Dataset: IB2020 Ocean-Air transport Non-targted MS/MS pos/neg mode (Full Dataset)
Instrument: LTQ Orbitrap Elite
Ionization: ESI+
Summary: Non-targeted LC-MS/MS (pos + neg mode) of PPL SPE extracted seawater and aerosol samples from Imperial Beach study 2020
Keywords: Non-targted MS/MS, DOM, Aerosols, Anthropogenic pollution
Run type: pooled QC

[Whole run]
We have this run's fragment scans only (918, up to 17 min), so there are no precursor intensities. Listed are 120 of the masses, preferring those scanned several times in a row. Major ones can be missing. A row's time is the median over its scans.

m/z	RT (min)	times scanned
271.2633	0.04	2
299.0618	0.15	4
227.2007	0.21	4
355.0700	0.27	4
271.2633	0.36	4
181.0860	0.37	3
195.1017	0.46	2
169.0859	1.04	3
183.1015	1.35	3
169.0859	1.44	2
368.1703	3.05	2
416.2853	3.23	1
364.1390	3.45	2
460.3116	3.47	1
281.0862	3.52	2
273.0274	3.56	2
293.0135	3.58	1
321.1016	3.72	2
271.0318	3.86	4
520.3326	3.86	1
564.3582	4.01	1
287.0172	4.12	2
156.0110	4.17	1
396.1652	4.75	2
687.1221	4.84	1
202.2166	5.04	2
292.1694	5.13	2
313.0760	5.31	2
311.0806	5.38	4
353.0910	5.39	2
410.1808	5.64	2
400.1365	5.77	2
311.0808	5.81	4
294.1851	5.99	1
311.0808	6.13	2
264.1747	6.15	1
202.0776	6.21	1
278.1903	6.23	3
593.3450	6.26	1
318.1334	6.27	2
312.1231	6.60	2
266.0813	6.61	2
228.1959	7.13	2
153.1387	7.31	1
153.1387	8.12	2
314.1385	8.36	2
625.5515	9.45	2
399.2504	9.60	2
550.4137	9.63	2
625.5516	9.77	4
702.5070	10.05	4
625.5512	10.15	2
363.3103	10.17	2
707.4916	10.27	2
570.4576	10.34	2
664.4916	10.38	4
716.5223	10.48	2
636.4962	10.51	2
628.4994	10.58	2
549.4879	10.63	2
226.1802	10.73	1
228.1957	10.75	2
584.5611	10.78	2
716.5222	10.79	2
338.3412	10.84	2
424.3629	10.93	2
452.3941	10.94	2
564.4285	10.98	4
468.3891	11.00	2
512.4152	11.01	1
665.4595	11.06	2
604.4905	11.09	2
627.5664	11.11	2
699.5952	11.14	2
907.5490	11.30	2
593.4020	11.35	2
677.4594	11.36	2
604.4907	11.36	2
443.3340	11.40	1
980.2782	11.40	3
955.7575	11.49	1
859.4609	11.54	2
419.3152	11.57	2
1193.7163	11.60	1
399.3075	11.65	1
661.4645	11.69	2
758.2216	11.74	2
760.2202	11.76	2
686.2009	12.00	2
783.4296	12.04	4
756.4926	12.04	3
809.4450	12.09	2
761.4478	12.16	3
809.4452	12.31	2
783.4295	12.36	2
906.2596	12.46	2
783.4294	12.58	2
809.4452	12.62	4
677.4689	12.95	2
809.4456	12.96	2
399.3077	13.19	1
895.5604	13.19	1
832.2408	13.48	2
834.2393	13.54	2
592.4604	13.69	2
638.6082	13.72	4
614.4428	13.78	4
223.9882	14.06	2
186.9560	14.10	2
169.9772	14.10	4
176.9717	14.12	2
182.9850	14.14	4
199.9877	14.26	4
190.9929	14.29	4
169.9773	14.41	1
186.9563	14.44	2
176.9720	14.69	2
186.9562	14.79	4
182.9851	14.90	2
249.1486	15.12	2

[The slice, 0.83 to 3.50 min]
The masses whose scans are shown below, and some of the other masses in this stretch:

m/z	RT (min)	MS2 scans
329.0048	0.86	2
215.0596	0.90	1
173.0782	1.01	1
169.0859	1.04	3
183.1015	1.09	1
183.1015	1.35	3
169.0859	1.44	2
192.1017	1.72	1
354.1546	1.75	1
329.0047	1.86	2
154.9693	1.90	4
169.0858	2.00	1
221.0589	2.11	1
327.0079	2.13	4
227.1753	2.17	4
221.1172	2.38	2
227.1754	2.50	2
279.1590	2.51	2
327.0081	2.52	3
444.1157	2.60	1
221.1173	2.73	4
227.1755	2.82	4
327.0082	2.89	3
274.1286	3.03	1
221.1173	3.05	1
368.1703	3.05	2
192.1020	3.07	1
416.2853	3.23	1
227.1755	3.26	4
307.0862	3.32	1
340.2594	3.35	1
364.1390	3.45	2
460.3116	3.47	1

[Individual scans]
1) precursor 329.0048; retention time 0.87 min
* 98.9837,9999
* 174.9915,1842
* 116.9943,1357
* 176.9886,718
Ion formula probably C9H19Cl3O4P+. What was isolated is the M+2 isotope of that ion.

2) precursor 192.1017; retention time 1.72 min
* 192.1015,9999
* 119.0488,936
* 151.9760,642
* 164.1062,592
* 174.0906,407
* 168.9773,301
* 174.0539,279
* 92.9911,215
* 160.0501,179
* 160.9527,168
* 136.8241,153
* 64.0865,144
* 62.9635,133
Composition C11H14NO2+; not identified further.

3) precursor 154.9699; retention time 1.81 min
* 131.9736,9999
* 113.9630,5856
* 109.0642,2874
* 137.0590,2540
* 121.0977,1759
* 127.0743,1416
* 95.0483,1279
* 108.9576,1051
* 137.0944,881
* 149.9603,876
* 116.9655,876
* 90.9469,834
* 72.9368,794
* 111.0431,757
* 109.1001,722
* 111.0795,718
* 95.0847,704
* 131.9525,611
Reads as inorganic or metal-containing ion.

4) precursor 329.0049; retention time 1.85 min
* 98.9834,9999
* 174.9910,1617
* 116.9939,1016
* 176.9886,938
Ion formula probably C9H19Cl3O4P+. What was isolated is the M+2 isotope of that ion.

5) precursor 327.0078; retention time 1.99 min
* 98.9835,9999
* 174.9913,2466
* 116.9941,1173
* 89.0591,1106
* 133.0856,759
Ion formula probably C9H19Cl3O4P+. A better scan would help confirm this.
Chance of each structure for C9H18Cl3O4P [M+H]+:
Tris(1-chloro-2-propyl)phosphate, CC(CCl)OP(=O)(OC(C)CCl)OC(C)CCl, p=0.28
Tris(2-chloropropyl) phosphate, CC(Cl)COP(=O)(OCC(C)Cl)OCC(C)Cl, p=0.03
something else, p=0.69

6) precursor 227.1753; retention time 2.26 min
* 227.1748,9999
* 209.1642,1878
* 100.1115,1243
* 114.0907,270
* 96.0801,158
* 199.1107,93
Composition C12H23N2O2+; not identified further.
Annotated peaks:
227.1748 C12H23N2O2+ precursor
209.1642 C12H21N2O+ loss of H2O
114.0907 C6H12NO+
100.1115 C6H14N+
96.0801 C6H10N+

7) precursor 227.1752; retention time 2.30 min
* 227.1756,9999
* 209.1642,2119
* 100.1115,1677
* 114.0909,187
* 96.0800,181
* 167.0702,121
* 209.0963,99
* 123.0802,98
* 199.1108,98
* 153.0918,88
Composition C12H23N2O2+; not identified further.
Annotated peaks:
227.1756 C12H23N2O2+ precursor
209.1642 C12H21N2O+ loss of H2O
123.0802 C8H11O+
114.0909 C6H12NO+
100.1115 C6H14N+
96.0800 C6H10N+

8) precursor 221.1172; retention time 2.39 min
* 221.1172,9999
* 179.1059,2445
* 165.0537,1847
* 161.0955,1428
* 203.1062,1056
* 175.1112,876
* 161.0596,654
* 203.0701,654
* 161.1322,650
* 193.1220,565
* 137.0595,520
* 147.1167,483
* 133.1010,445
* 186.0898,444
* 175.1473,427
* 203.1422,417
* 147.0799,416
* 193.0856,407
Composition C13H17O3+; not identified further.
Annotated peaks:
221.1172 C13H17O3+ precursor
203.1062 C13H15O2+ loss of H2O
193.1220 C12H17O2+ loss of CO
193.0856 C11H13O3+ loss of C2H4
179.1059 C11H15O2+ loss of C2H2O
175.1112 C12H15O+ loss of CH2O2
165.0537 C9H9O3+ loss of C4H8
161.0955 C11H13O+ loss of C2H4O2
161.0596 C10H9O2+ loss of C3H8O
147.1167 C11H15+ loss of C2H2O3
147.0799 C10H11O+ loss of C3H6O2
137.0595 C8H9O2+ loss of C5H8O
133.1010 C10H13+ loss of C3H4O3

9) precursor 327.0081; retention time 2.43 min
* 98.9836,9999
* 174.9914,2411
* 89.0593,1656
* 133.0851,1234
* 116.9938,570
Composition C9H19Cl3O4P+; not identified further.
Chance of each structure for C9H18Cl3O4P [M+H]+:
Tris(1-chloro-2-propyl)phosphate, CC(CCl)OP(=O)(OC(C)CCl)OC(C)CCl, p=0.28
bis(1-chloropropan-2-yl) 2-chloropropyl phosphate, CC(Cl)COP(=O)(OC(C)CCl)OC(C)CCl, p=0.05
Tris(2-chloropropyl) phosphate, CC(Cl)COP(=O)(OCC(C)Cl)OCC(C)Cl, p=0.04
something else, p=0.63

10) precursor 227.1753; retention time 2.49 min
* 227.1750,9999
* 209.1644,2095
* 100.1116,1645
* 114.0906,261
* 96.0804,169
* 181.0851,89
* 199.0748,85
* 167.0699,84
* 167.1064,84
C12H23N2O2+; most likely C12H22N2O2 as [M+H]+. No structure assigned.
Chance of each structure for C12H22N2O2 [M+H]+:
1,8-diazacyclotetradeca-7,14-diene-7,14-diol, OC1=NCCCCCC(O)=NCCCCC1, p=0.24
1,8-diazacyclotetradecane-2,7-dione, O=C1CCCCC(=O)NCCCCCCN1, p=0.11
6-(3,4,5,6-tetrahydro-2H-azepin-7-ylamino)hexanoic acid, O=C(O)CCCCCNC1=NCCCCC1, p=0.06
something else, p=0.59
Annotated peaks:
227.1750 C12H23N2O2+ precursor
209.1644 C12H21N2O+ loss of H2O
167.1064 C10H15O2+ loss of C2H8N2
114.0906 C6H12NO+
100.1116 C6H14N+
96.0804 C6H10N+

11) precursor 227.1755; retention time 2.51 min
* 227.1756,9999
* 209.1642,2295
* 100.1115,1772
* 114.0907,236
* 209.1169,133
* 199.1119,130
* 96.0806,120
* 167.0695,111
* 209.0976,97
C12H23N2O2+; most likely C12H22N2O2 as [M+H]+. No structure assigned.
Chance of each structure for C12H22N2O2 [M+H]+:
1,8-diazacyclotetradeca-7,14-diene-7,14-diol, OC1=NCCCCCC(O)=NCCCCC1, p=0.24
1,8-diazacyclotetradecane-2,7-dione, O=C1CCCCC(=O)NCCCCCCN1, p=0.11
6-(3,4,5,6-tetrahydro-2H-azepin-7-ylamino)hexanoic acid, O=C(O)CCCCCNC1=NCCCCC1, p=0.06
something else, p=0.59
Annotated peaks:
227.1756 C12H23N2O2+ precursor
209.1642 C12H21N2O+ loss of H2O
114.0907 C6H12NO+
100.1115 C6H14N+
96.0806 C6H10N+

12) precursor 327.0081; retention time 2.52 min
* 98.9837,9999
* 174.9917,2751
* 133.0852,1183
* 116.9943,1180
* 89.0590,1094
Composition C9H19Cl3O4P+; not identified further. Likely class: Organic phosphoric acids and derivatives.
Chance of each structure for C9H18Cl3O4P [M+H]+:
Tris(1-chloro-2-propyl)phosphate, CC(CCl)OP(=O)(OC(C)CCl)OC(C)CCl, p=0.28
bis(1-chloropropan-2-yl) 2-chloropropyl phosphate, CC(Cl)COP(=O)(OC(C)CCl)OC(C)CCl, p=0.05
Tris(2-chloropropyl) phosphate, CC(Cl)COP(=O)(OCC(C)Cl)OCC(C)Cl, p=0.04
something else, p=0.63

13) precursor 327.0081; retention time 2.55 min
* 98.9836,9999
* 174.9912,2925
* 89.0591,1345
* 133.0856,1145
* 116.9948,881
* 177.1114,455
Composition C9H19Cl3O4P+; not identified further.
Chance of each structure for C9H18Cl3O4P [M+H]+:
Tris(1-chloro-2-propyl)phosphate, CC(CCl)OP(=O)(OC(C)CCl)OC(C)CCl, p=0.28
bis(1-chloropropan-2-yl) 2-chloropropyl phosphate, CC(Cl)COP(=O)(OC(C)CCl)OC(C)CCl, p=0.05
Tris(2-chloropropyl) phosphate, CC(Cl)COP(=O)(OCC(C)Cl)OCC(C)Cl, p=0.04
something else, p=0.63

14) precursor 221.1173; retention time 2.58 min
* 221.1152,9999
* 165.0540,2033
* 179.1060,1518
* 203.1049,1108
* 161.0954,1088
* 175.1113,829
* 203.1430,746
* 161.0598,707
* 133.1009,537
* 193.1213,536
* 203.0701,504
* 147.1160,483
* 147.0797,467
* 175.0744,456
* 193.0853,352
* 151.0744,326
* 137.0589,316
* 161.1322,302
Composition C13H17O3+; not identified further.
Annotated peaks:
221.1152 C13H17O3+ precursor
203.1049 C13H15O2+ loss of H2O
193.1213 C12H17O2+ loss of CO
193.0853 C11H13O3+ loss of C2H4
179.1060 C11H15O2+ loss of C2H2O
175.1113 C12H15O+ loss of CH2O2
175.0744 C11H11O2+ loss of C2H6O
165.0540 C9H9O3+ loss of C4H8
161.0954 C11H13O+ loss of C2H4O2
161.0598 C10H9O2+ loss of C3H8O
151.0744 C9H11O2+ loss of C4H6O
147.1160 C11H15+ loss of C2H2O3
147.0797 C10H11O+ loss of C3H6O2
137.0589 C8H9O2+ loss of C5H8O
133.1009 C10H13+ loss of C3H4O3

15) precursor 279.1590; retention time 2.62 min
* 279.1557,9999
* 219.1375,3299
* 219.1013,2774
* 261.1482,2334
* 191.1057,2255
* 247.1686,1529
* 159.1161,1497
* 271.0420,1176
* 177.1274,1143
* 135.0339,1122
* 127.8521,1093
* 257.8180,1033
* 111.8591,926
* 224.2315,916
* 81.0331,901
Composition C16H23O4+; not identified further.
Annotated peaks:
279.1557 C16H23O4+ precursor
261.1482 C16H21O3+ loss of H2O
219.1375 C14H19O2+ loss of C2H4O2
219.1013 C13H15O3+ loss of C3H8O
191.1057 C12H15O2+ loss of C4H8O2
177.1274 C12H17O+
159.1161 C12H15+
81.0331 C5H5O+

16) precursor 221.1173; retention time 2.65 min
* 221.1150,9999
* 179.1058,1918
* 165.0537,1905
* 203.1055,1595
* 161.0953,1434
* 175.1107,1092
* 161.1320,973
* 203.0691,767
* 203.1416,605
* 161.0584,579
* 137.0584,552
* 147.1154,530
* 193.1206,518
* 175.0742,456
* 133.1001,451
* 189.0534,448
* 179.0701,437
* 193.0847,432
Composition C13H17O3+; not identified further.
Annotated peaks:
221.1150 C13H17O3+ precursor
203.1055 C13H15O2+ loss of H2O
193.1206 C12H17O2+ loss of CO
193.0847 C11H13O3+ loss of C2H4
179.1058 C11H15O2+ loss of C2H2O
179.0701 C10H11O3+ loss of C3H6
175.1107 C12H15O+ loss of CH2O2
175.0742 C11H11O2+ loss of C2H6O
165.0537 C9H9O3+ loss of C4H8
161.0953 C11H13O+ loss of C2H4O2
161.0584 C10H9O2+ loss of C3H8O
147.1154 C11H15+ loss of C2H2O3
137.0584 C8H9O2+ loss of C5H8O
133.1001 C10H13+ loss of C3H4O3

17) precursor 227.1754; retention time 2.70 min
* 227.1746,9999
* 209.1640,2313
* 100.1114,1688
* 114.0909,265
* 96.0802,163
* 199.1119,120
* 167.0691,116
Composition C12H23N2O2+; not identified further.
Annotated peaks:
227.1746 C12H23N2O2+ precursor
209.1640 C12H21N2O+ loss of H2O
114.0909 C6H12NO+
100.1114 C6H14N+
96.0802 C6H10N+

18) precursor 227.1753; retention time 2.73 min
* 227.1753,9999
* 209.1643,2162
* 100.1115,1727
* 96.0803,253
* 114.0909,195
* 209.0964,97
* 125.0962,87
Composition C12H23N2O2+; not identified further.
Annotated peaks:
227.1753 C12H23N2O2+ precursor
209.1643 C12H21N2O+ loss of H2O
125.0962 C8H13O+
114.0909 C6H12NO+
100.1115 C6H14N+
96.0803 C6H10N+

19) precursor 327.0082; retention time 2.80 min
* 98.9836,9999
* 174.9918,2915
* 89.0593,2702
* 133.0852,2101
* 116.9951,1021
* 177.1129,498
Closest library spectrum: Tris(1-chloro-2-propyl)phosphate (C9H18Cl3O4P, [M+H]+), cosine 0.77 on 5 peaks; too weak to name it. Fragments with one fitting formula: 89.0593 C4H9O2+.

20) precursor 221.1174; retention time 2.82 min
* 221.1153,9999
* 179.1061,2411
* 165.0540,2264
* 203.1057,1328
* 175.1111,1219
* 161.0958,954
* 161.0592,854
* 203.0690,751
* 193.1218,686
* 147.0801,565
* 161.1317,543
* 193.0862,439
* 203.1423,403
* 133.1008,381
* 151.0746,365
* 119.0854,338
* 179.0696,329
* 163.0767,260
Composition C13H17O3+; not identified further.
Annotated peaks:
221.1153 C13H17O3+ precursor
203.1057 C13H15O2+ loss of H2O
193.1218 C12H17O2+ loss of CO
179.1061 C11H15O2+ loss of C2H2O
179.0696 C10H11O3+ loss of C3H6
175.1111 C12H15O+ loss of CH2O2
165.0540 C9H9O3+ loss of C4H8
161.0958 C11H13O+ loss of C2H4O2
161.0592 C10H9O2+ loss of C3H8O
151.0746 C9H11O2+ loss of C4H6O
147.0801 C10H11O+ loss of C3H6O2
133.1008 C10H13+ loss of C3H4O3
119.0854 C9H11+

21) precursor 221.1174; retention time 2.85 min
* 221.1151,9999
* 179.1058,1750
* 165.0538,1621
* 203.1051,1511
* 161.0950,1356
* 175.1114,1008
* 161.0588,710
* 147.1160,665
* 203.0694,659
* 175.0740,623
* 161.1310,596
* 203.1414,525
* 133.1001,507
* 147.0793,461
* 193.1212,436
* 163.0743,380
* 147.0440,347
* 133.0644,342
Composition C13H17O3+; not identified further.
Annotated peaks:
221.1151 C13H17O3+ precursor
203.1051 C13H15O2+ loss of H2O
193.1212 C12H17O2+ loss of CO
179.1058 C11H15O2+ loss of C2H2O
175.1114 C12H15O+ loss of CH2O2
175.0740 C11H11O2+ loss of C2H6O
165.0538 C9H9O3+ loss of C4H8
163.0743 C10H11O2+ loss of C3H6O
161.0950 C11H13O+ loss of C2H4O2
161.0588 C10H9O2+ loss of C3H8O
147.1160 C11H15+ loss of C2H2O3
147.0793 C10H11O+ loss of C3H6O2
147.0440 C9H7O2+ loss of C4H10O
133.1001 C10H13+ loss of C3H4O3
133.0644 C9H9O+ loss of C4H8O2

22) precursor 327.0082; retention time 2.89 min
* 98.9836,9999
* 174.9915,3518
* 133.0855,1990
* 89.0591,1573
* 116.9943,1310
Composition C9H19Cl3O4P+; not identified further.
Chance of each structure for C9H18Cl3O4P [M+H]+:
Tris(1-chloro-2-propyl)phosphate, CC(CCl)OP(=O)(OC(C)CCl)OC(C)CCl, p=0.28
bis(1-chloropropan-2-yl) 2-chloropropyl phosphate, CC(Cl)COP(=O)(OC(C)CCl)OC(C)CCl, p=0.05
Tris(2-chloropropyl) phosphate, CC(Cl)COP(=O)(OCC(C)Cl)OCC(C)Cl, p=0.04
something else, p=0.63

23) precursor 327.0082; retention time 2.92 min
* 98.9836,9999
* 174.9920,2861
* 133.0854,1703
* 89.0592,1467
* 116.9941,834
Composition C9H19Cl3O4P+; not identified further.
Chance of each structure for C9H18Cl3O4P [M+H]+:
Tris(1-chloro-2-propyl)phosphate, CC(CCl)OP(=O)(OC(C)CCl)OC(C)CCl, p=0.28
bis(1-chloropropan-2-yl) 2-chloropropyl phosphate, CC(Cl)COP(=O)(OC(C)CCl)OC(C)CCl, p=0.05
Tris(2-chloropropyl) phosphate, CC(Cl)COP(=O)(OCC(C)Cl)OCC(C)Cl, p=0.04
something else, p=0.63

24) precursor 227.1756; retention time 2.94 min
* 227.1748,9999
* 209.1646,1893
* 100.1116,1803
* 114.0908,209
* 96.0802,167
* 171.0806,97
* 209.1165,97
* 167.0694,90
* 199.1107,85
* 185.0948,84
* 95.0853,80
Composition C12H23N2O2+; not identified further.
Annotated peaks:
227.1748 C12H23N2O2+ precursor
209.1646 C12H21N2O+ loss of H2O
114.0908 C6H12NO+
100.1116 C6H14N+
96.0802 C6H10N+
95.0853 C7H11+

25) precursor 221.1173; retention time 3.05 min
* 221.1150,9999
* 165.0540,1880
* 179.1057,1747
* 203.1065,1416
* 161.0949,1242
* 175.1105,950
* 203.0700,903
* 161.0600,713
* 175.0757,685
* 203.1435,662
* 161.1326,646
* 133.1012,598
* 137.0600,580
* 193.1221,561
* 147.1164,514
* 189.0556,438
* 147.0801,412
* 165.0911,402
Composition C13H17O3+; not identified further.
Annotated peaks:
221.1150 C13H17O3+ precursor
203.1065 C13H15O2+ loss of H2O
193.1221 C12H17O2+ loss of CO
179.1057 C11H15O2+ loss of C2H2O
175.1105 C12H15O+ loss of CH2O2
165.0911 C10H13O2+ loss of C3H4O
165.0540 C9H9O3+ loss of C4H8
161.0949 C11H13O+ loss of C2H4O2
147.1164 C11H15+ loss of C2H2O3
147.0801 C10H11O+ loss of C3H6O2
137.0600 C8H9O2+ loss of C5H8O
133.1012 C10H13+ loss of C3H4O3

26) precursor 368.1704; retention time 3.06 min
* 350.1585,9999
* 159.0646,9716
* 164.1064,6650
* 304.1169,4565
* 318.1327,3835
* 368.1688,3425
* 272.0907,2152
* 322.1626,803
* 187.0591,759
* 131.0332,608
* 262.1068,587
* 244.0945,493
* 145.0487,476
C18H26NO7+; most likely C18H25NO7 as [M+H]+. No structure assigned.
Annotated peaks:
368.1688 C18H26NO7+ precursor
350.1585 C18H24NO6+ loss of H2O
322.1626 C17H24NO5+ loss of CH2O2
318.1327 C17H20NO5+
304.1169 C16H18NO5+
272.0907 C15H14NO4+
262.1068 C14H16NO4+
187.0591 C8H11O5+
164.1064 C10H14NO+
159.0646 C7H11O4+
145.0487 C6H9O4+
131.0332 C5H7O4+

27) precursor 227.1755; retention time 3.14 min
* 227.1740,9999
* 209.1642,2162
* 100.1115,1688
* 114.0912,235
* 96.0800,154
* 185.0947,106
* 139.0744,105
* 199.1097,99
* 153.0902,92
Composition C12H23N2O2+; not identified further.
Annotated peaks:
227.1740 C12H23N2O2+ precursor
209.1642 C12H21N2O+ loss of H2O
153.0902 C9H13O2+ loss of C3H10N2
139.0744 C8H11O2+ loss of C4H12N2
114.0912 C6H12NO+
100.1115 C6H14N+
96.0800 C6H10N+

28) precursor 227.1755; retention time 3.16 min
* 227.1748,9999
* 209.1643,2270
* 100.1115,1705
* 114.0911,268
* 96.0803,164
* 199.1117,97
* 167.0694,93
Composition C12H23N2O2+; not identified further.
Annotated peaks:
227.1748 C12H23N2O2+ precursor
209.1643 C12H21N2O+ loss of H2O
114.0911 C6H12NO+
100.1115 C6H14N+
96.0803 C6H10N+

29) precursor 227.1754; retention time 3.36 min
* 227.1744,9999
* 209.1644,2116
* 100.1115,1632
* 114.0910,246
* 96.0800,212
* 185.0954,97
Composition C12H23N2O2+; not identified further.
Annotated peaks:
227.1744 C12H23N2O2+ precursor
209.1644 C12H21N2O+ loss of H2O
114.0910 C6H12NO+
100.1115 C6H14N+
96.0800 C6H10N+

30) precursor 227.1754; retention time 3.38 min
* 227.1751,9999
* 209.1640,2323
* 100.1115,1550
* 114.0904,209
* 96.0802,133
Composition C12H23N2O2+; not identified further.
Annotated peaks:
227.1751 C12H23N2O2+ precursor
209.1640 C12H21N2O+ loss of H2O
114.0904 C6H12NO+
100.1115 C6H14N+
96.0802 C6H10N+

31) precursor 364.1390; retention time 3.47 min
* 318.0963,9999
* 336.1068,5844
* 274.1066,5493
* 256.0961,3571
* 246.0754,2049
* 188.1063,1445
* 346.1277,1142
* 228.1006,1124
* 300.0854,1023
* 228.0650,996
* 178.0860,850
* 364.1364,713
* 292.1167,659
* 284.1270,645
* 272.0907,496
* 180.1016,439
C18H22NO7+; most likely C18H21NO7 as [M+H]+. No structure assigned.
Annotated peaks:
364.1364 C18H22NO7+ precursor
346.1277 C18H20NO6+ loss of H2O
336.1068 C16H18NO7+ loss of C2H4
318.0963 C16H16NO6+ loss of C2H6O
300.0854 C16H14NO5+
292.1167 C15H18NO5+ loss of C3H4O2
284.1270 C17H18NO3+ loss of CH4O4
274.1066 C15H16NO4+ loss of C3H6O3
272.0907 C15H14NO4+ loss of C3H8O3
256.0961 C15H14NO3+
246.0754 C13H12NO4+
228.1006 C14H14NO2+
228.0650 C13H10NO3+
188.1063 C12H14NO+
180.1016 C10H14NO2+
178.0860 C10H12NO2+

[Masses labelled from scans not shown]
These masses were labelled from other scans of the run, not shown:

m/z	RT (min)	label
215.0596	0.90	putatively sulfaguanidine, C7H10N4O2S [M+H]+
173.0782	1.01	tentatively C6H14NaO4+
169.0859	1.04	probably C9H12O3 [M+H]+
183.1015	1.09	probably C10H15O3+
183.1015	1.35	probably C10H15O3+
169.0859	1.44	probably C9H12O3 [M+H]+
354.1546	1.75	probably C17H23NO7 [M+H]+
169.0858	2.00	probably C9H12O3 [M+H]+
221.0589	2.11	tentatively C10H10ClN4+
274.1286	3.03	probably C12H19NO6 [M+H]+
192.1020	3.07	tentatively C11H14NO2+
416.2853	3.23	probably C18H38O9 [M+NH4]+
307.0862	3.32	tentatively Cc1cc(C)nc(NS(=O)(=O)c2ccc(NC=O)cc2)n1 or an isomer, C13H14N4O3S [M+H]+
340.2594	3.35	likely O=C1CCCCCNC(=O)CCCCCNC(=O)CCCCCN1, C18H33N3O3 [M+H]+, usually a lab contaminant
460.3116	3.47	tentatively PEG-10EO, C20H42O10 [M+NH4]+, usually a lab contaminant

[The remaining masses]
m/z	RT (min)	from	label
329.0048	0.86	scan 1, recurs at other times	perhaps an isotope peak of C9H19Cl3O4P+ (perhaps background, or a peak's tail)
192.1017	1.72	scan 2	probably C11H14NO2+
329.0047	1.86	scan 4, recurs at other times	perhaps an isotope peak of C9H19Cl3O4P+ (perhaps background, or a peak's tail)
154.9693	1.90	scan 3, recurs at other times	probably an inorganic or metal-containing ion (perhaps background, or a peak's tail)
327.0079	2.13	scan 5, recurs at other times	tentatively C9H19Cl3O4P+ (perhaps background, or a peak's tail)
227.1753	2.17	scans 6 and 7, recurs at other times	C12H23N2O2+ (perhaps background, or a peak's tail)
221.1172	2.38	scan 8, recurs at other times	C13H17O3+ (perhaps background, or a peak's tail)
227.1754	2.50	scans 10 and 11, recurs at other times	probably C12H22N2O2 [M+H]+ (perhaps background, or a peak's tail)
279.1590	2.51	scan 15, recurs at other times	C16H23O4+ (perhaps background, or a peak's tail)
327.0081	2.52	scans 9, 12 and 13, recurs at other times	C9H19Cl3O4P+ (perhaps background, or a peak's tail)
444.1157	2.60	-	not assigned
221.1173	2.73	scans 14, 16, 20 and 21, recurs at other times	C13H17O3+ (perhaps background, or a peak's tail)
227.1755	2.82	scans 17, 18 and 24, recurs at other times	C12H23N2O2+ (perhaps background, or a peak's tail)
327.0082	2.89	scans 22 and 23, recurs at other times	C9H19Cl3O4P+ (perhaps background, or a peak's tail)
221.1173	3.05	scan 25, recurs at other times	C13H17O3+ (perhaps background, or a peak's tail)
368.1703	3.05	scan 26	probably C18H25NO7 [M+H]+
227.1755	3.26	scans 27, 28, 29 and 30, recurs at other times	C12H23N2O2+ (perhaps background, or a peak's tail)
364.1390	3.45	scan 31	probably C18H21NO7 [M+H]+